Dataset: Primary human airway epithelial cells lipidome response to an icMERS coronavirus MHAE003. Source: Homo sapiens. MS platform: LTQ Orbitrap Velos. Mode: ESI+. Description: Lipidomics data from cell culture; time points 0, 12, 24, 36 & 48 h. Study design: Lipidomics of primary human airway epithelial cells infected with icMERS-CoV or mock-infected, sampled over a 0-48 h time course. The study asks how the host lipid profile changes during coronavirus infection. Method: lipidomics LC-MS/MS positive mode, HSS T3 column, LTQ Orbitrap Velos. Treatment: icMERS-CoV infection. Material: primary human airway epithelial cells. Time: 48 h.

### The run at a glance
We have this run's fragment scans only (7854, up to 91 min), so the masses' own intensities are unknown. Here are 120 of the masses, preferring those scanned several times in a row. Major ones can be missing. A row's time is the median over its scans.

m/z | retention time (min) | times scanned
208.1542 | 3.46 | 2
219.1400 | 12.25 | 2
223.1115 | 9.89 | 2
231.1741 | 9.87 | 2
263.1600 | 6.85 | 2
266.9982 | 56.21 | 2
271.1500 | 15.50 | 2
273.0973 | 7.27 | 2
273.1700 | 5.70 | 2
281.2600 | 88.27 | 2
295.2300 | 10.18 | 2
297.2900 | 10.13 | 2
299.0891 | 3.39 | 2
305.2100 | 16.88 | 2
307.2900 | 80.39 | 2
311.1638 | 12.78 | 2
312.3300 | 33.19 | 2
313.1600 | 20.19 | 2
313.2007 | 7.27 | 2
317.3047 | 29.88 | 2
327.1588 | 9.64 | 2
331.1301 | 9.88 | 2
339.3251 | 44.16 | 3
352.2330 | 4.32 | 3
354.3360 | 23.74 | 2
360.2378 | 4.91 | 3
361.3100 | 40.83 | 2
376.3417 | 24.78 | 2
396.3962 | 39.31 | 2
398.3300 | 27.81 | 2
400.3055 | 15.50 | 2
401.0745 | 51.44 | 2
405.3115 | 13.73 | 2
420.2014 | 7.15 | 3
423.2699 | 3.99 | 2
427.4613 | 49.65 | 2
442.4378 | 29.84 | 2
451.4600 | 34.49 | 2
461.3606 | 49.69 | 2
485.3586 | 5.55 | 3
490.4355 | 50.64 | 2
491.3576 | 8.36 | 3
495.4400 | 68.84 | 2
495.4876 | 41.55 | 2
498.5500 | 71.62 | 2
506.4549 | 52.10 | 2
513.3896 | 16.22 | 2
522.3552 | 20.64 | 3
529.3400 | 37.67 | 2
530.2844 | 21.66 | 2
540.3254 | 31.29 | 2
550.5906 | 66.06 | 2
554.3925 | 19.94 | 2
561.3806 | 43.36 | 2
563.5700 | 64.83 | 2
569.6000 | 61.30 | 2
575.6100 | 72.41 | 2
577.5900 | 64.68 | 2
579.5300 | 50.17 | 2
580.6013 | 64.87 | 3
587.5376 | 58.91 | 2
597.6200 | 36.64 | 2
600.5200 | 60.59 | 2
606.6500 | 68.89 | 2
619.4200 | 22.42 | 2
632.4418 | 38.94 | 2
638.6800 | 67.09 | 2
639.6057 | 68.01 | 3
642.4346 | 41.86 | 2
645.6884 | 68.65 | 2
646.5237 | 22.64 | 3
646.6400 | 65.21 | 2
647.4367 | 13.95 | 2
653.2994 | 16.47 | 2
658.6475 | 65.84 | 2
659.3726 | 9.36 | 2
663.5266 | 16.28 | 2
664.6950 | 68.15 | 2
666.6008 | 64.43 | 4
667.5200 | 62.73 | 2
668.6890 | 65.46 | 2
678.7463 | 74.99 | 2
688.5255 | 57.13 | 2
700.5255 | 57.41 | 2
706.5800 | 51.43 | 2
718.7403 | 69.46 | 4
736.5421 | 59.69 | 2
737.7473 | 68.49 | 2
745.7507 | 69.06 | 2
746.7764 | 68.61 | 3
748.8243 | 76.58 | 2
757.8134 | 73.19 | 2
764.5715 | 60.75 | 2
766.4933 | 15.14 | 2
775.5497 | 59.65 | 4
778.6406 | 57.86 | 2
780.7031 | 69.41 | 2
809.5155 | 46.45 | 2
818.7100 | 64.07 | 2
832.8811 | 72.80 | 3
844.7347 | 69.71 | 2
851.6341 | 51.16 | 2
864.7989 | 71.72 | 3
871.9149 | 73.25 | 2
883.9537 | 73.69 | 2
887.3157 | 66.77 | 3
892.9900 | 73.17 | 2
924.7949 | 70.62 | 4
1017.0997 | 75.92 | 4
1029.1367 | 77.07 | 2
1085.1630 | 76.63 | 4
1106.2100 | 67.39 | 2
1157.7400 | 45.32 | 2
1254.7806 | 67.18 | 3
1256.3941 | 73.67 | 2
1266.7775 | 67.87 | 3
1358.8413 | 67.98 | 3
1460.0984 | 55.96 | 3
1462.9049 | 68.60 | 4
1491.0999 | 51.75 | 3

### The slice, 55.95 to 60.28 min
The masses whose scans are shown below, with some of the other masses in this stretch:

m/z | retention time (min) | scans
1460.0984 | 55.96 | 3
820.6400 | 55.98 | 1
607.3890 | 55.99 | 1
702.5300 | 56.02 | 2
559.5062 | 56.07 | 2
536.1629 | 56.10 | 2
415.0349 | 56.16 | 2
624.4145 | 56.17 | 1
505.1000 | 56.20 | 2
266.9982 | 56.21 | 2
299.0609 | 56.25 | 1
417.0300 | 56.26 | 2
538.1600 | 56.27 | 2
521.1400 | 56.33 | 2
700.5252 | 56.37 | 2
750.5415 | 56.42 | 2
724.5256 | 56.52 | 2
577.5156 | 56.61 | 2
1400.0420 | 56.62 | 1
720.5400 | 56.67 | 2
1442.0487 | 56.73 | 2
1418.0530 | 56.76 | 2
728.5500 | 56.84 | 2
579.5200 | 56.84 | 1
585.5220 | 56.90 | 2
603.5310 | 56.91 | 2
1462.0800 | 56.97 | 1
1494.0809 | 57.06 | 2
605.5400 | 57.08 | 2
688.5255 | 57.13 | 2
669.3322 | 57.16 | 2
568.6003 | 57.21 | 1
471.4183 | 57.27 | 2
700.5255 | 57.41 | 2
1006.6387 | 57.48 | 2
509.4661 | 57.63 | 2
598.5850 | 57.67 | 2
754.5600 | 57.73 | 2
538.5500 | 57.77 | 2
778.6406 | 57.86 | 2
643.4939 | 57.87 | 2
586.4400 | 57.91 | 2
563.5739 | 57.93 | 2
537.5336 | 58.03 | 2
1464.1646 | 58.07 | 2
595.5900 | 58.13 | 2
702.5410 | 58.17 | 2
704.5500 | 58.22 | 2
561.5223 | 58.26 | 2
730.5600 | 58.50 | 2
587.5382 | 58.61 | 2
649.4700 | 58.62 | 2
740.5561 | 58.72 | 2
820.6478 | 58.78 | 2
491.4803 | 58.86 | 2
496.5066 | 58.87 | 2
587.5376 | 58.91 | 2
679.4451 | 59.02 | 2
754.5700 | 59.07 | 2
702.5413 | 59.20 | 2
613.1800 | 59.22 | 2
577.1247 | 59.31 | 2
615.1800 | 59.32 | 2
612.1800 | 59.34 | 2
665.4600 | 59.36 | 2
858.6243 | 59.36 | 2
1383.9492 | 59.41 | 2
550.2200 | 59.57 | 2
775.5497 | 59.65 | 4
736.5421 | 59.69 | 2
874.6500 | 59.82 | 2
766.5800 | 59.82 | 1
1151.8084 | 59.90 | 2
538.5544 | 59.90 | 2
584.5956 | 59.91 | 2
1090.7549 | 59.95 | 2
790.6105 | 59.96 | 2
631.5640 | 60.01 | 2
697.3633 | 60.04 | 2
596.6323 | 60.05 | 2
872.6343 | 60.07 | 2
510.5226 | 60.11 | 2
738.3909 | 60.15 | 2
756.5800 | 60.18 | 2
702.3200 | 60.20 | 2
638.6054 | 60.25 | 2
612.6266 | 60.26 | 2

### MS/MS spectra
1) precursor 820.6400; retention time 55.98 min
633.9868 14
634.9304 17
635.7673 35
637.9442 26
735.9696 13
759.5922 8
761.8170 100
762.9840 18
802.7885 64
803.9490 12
Tentative composition C45H91NO9P+. A better scan would help confirm this. Much of the strong signal is not assigned to this ion.

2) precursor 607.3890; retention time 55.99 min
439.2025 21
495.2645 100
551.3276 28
Ion C38H56O4P+, likely [M+H]+ of C38H55O4P; structure open. Class: Organic phosphoric acids and derivatives.
Structure candidates for C38H55O4P [M+H]+, most likely first:
  CC(C)(C)c1ccc(OP(=O)(Oc2ccc(C(C)(C)C)cc2C(C)(C)C)Oc2ccc(C(C)(C)C)cc2C(C)(C)C)cc1 (in silico): 0.16
  (2-tert-butylphenyl) bis(2,4-ditert-butylphenyl) phosphate, CC(C)(C)c1ccc(OP(=O)(Oc2ccccc2C(C)(C)C)Oc2ccc(C(C)(C)C)cc2C(C)(C)C)c(C(C)(C)C)c1: 0.04
  not listed: 0.80
Peaks:
  439.2025 = C26H32O4P+
  495.2645 = C30H40O4P+
  551.3276 = C34H48O4P+

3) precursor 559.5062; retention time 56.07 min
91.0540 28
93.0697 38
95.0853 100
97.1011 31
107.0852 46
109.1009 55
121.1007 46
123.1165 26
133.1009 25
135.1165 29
Candidate ion formulas, none certain: C37H67O3+, score 0.78. If right, neutral C37H66O3, [M+H]+. Under C37H67O3+: assigned product ions: 135.1165 C10H15+, 133.1009 C10H13+, 123.1165 C9H15+, 121.1007 C9H13+, 109.1009 C8H13+, 107.0852 C8H11+, 97.1011 C7H13+, 95.0853 C7H11+, 93.0697 C7H9+, 91.0540 C7H7+. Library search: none.

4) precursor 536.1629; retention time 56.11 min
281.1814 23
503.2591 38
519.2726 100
Reads as siloxane background ion. A better scan would help confirm this.

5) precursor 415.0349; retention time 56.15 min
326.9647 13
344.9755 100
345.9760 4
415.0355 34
Reads as inorganic or metal-containing ion.

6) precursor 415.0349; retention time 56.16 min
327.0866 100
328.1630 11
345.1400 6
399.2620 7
Reads as inorganic or metal-containing ion. A better scan would help confirm this.

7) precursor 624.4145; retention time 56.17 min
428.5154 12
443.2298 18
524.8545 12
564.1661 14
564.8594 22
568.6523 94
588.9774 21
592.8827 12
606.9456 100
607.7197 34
Tentative composition C38H59NO4P+. This ion alone may not settle the call.

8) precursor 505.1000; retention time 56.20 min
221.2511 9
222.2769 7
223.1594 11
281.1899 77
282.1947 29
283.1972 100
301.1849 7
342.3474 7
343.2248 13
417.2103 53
Reads as siloxane background ion. A better scan would help confirm this.

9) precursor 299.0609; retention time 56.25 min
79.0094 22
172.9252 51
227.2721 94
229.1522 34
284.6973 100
Tentative composition C11H11F3N2NaO3+. Much of the strong signal is not assigned to this ion.

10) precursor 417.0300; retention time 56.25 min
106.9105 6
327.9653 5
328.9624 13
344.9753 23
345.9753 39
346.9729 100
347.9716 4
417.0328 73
Reads as inorganic or metal-containing ion.

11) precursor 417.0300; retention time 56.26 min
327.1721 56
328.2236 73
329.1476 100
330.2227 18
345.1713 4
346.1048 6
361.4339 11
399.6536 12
Reads as inorganic or metal-containing ion. A better scan would help confirm this.

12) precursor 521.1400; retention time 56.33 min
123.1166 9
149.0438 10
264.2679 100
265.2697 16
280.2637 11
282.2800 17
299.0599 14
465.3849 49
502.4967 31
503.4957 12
By mass alone: 123.1166 C9H15+. No formula scored well. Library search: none.

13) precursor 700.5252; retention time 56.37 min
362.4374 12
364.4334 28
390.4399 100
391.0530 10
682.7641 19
Tentative composition C39H75NO7P+.

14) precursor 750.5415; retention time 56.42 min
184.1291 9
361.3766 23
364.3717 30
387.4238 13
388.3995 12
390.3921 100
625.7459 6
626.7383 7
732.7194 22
The ion is C43H77NO7P+. A better scan would help confirm this. Much of the strong signal is not assigned to this ion.

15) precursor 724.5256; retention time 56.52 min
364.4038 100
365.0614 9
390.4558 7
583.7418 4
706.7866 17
A weak lead: PE 36:3, C41H76NO8P, [M+H-H2O]+.

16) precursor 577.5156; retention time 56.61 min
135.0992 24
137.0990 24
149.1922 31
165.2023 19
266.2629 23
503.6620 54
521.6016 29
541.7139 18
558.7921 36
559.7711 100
The ion is C37H69O4+. A better scan would help confirm this.

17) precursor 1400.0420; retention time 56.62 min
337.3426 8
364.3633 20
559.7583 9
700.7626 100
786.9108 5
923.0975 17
Tentative composition C78H149N2O14P2+. This ion alone may not settle the call. Much of the strong signal is not assigned to this ion.

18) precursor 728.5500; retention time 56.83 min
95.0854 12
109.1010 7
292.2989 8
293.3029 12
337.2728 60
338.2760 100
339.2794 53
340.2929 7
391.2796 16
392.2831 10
By mass alone: 109.1010 C8H13+, 95.0854 C7H11+. No formula scored well. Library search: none.

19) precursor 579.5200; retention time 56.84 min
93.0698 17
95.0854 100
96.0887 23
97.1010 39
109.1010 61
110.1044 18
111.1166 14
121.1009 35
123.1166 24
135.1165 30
By mass alone: 135.1165 C10H15+, 123.1166 C9H15+, 121.1009 C9H13+, 111.1166 C8H15+, 109.1010 C8H13+, 97.1010 C7H13+, 95.0854 C7H11+, 93.0698 C7H9+. No formula scored well. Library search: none.

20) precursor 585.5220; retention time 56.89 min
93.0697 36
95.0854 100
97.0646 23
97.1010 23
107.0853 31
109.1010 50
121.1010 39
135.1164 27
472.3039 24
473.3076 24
Tentative composition C39H69O3+.
Peaks:
  93.0697 = C7H9+
  95.0854 = C7H11+
  97.0646 = C6H9O+
  97.1010 = C7H13+
  107.0853 = C8H11+
  109.1010 = C8H13+
  121.1010 = C9H13+
  135.1164 = C10H15+

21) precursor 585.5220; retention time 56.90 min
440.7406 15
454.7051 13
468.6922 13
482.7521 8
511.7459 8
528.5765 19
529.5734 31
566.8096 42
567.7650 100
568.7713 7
The ion is C39H69O3+. This ion alone may not settle the call. Much of the strong signal is not assigned to this ion.

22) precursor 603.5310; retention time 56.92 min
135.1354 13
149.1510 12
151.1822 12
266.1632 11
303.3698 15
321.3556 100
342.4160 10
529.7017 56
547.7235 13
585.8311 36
The ion is C39H71O4+. A better scan would help confirm this.

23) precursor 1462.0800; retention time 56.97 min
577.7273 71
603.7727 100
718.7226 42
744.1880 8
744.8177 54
Tentative composition C78H156N2NaO16P2+. This ion alone may not settle the call. Much of the strong signal is not assigned to this ion.

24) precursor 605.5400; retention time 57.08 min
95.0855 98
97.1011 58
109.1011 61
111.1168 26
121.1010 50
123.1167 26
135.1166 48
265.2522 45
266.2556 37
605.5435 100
By mass alone: 135.1166 C10H15+, 123.1167 C9H15+, 121.1010 C9H13+, 111.1168 C8H15+, 109.1011 C8H13+, 97.1011 C7H13+, 95.0855 C7H11+. Candidate ion formulas, none certain: C39H74O2P+, score 0.81. If right, neutral C39H73O2P, [M+H]+. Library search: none.

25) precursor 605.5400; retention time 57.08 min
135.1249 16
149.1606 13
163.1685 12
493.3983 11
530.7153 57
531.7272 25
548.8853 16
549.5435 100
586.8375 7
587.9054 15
Tentative composition C39H71O4+. What was isolated is the M+2 isotope of that ion.

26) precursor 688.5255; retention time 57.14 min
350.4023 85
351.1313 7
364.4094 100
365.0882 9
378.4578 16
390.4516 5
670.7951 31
Tentative composition C38H75NO7P+. Much of the strong signal is not assigned to this ion.

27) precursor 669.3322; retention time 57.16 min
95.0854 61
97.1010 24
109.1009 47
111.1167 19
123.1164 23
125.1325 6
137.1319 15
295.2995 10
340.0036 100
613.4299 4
By mass alone: 137.1319 C10H17+, 125.1325 C9H17+, 123.1164 C9H15+, 111.1167 C8H15+, 109.1009 C8H13+, 97.1010 C7H13+, 95.0854 C7H11+. No formula scored well. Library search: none.

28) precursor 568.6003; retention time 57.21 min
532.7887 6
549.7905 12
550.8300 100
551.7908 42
The ion is C37H78NO2+. A better scan would help confirm this.

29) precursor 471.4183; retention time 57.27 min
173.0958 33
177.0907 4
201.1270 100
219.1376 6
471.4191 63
Tentative composition C32H55O2+.
Peaks:
  173.0958 = C12H13O+
  177.0907 = C11H13O2+
  201.1270 = C14H17O+
  219.1376 = C14H19O2+
  471.4191 = C32H55O2+ (precursor)

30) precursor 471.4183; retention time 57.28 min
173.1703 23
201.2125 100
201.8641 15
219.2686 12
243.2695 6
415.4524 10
Tentative composition C32H55O2+. A better scan would help confirm this.

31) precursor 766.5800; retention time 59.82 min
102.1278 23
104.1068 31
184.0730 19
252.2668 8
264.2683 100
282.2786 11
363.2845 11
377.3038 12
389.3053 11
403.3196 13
A weak lead: HexCer 38:4;O3, C44H79NO9, [M+H]+.
Peaks:
  102.1278 = C6H16N+
  104.1068 = C5H14NO+
  252.2668 = C17H34N+
  264.2683 = C18H34N+
  282.2786 = C18H36NO+
  377.3038 = C24H41O3+
  389.3053 = C25H41O3+
  403.3196 = C26H43O3+

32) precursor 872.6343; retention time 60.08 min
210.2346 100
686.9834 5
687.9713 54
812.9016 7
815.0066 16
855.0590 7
Tentative composition C48H91NO10P+. A better scan would help confirm this.

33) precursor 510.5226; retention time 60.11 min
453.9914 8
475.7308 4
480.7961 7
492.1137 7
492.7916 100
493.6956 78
The ion is C33H68NO2+. A better scan would help confirm this. Much of the strong signal is not assigned to this ion.

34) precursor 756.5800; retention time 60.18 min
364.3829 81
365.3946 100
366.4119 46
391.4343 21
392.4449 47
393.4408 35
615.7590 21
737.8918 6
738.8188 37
Tentative composition C43H81NO7P+. What was isolated is the M+2 isotope of that ion.

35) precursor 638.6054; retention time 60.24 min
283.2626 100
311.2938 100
Tentative composition C40H80NO4+.
Peaks:
  283.2626 = C18H35O2+
  311.2938 = C20H39O2+

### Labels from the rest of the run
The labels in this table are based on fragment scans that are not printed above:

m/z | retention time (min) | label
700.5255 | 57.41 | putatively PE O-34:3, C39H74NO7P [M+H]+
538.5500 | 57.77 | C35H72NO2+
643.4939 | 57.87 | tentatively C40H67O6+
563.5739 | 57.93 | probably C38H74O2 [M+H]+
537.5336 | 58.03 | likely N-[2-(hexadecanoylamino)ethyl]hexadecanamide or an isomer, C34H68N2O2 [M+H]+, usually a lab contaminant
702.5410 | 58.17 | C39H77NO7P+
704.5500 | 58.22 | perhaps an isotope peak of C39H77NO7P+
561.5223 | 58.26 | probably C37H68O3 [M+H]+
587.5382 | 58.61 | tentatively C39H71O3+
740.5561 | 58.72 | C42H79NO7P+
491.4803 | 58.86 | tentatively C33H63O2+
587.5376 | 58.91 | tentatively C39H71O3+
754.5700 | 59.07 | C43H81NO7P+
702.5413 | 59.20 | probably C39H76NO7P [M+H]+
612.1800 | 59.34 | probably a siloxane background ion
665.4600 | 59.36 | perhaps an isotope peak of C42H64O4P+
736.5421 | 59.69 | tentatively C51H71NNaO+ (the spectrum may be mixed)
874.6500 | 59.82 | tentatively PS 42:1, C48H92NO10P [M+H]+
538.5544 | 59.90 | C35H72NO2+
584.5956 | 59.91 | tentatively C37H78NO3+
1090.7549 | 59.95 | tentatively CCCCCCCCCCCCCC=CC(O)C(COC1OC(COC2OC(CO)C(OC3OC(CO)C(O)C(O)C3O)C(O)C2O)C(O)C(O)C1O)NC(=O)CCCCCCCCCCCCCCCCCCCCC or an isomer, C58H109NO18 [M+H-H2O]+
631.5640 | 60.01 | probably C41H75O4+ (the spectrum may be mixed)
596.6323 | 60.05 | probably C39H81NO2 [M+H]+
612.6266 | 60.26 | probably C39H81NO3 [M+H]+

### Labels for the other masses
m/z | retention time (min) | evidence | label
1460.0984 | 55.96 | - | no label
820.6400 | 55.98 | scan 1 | tentatively C45H91NO9P+ (the spectrum may be mixed)
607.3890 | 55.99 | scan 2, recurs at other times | probably C38H55O4P [M+H]+ (perhaps background, or a peak's tail)
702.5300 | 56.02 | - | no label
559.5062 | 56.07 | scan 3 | no label
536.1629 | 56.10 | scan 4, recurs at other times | probably a siloxane background ion (perhaps background, or a peak's tail)
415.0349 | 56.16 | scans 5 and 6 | probably an inorganic or metal-containing ion
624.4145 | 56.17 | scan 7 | tentatively C38H59NO4P+
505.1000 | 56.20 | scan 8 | probably a siloxane background ion
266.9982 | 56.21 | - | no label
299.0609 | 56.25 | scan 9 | tentatively C11H11F3N2NaO3+ (the spectrum may be mixed)
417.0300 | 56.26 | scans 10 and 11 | probably an inorganic or metal-containing ion
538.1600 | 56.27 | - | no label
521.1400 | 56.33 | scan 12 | no label
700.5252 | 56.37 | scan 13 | tentatively C39H75NO7P+
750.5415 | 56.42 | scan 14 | probably C43H77NO7P+ (the spectrum may be mixed)
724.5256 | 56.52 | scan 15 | tentatively PE 36:3, C41H76NO8P [M+H-H2O]+
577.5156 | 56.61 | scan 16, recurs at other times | probably C37H69O4+ (perhaps background, or a peak's tail)
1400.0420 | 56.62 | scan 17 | tentatively C78H149N2O14P2+ (the spectrum may be mixed)
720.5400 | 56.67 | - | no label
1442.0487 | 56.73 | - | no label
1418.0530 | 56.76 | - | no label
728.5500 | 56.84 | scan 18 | no label
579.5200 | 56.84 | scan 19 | no label
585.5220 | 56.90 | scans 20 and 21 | tentatively C39H69O3+
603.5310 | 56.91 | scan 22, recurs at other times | probably C39H71O4+ (perhaps background, or a peak's tail)
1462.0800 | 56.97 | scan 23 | tentatively C78H156N2NaO16P2+ (the spectrum may be mixed)
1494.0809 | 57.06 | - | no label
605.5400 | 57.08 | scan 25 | perhaps an isotope peak of C39H71O4+
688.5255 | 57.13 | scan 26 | tentatively C38H75NO7P+ (the spectrum may be mixed)
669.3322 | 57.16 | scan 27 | no label
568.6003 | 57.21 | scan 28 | probably C37H78NO2+
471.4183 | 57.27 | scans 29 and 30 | tentatively C32H55O2+
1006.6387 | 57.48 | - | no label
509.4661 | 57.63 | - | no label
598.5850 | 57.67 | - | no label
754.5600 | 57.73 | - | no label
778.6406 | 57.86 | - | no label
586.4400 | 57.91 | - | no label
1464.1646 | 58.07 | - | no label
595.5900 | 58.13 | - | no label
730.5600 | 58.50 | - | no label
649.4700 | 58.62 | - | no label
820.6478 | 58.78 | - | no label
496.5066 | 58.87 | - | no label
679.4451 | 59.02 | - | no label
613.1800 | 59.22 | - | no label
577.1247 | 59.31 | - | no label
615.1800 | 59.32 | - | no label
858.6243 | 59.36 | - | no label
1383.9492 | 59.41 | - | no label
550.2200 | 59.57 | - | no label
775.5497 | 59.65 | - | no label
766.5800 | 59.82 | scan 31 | tentatively HexCer 38:4;O3, C44H79NO9 [M+H]+
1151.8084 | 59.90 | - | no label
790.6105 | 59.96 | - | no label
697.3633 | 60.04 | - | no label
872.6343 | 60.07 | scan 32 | tentatively C48H91NO10P+
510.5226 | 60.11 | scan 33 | probably C33H68NO2+ (the spectrum may be mixed)
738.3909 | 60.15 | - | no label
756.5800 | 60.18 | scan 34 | perhaps an isotope peak of C43H81NO7P+
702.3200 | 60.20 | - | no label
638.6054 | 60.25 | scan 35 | tentatively C40H80NO4+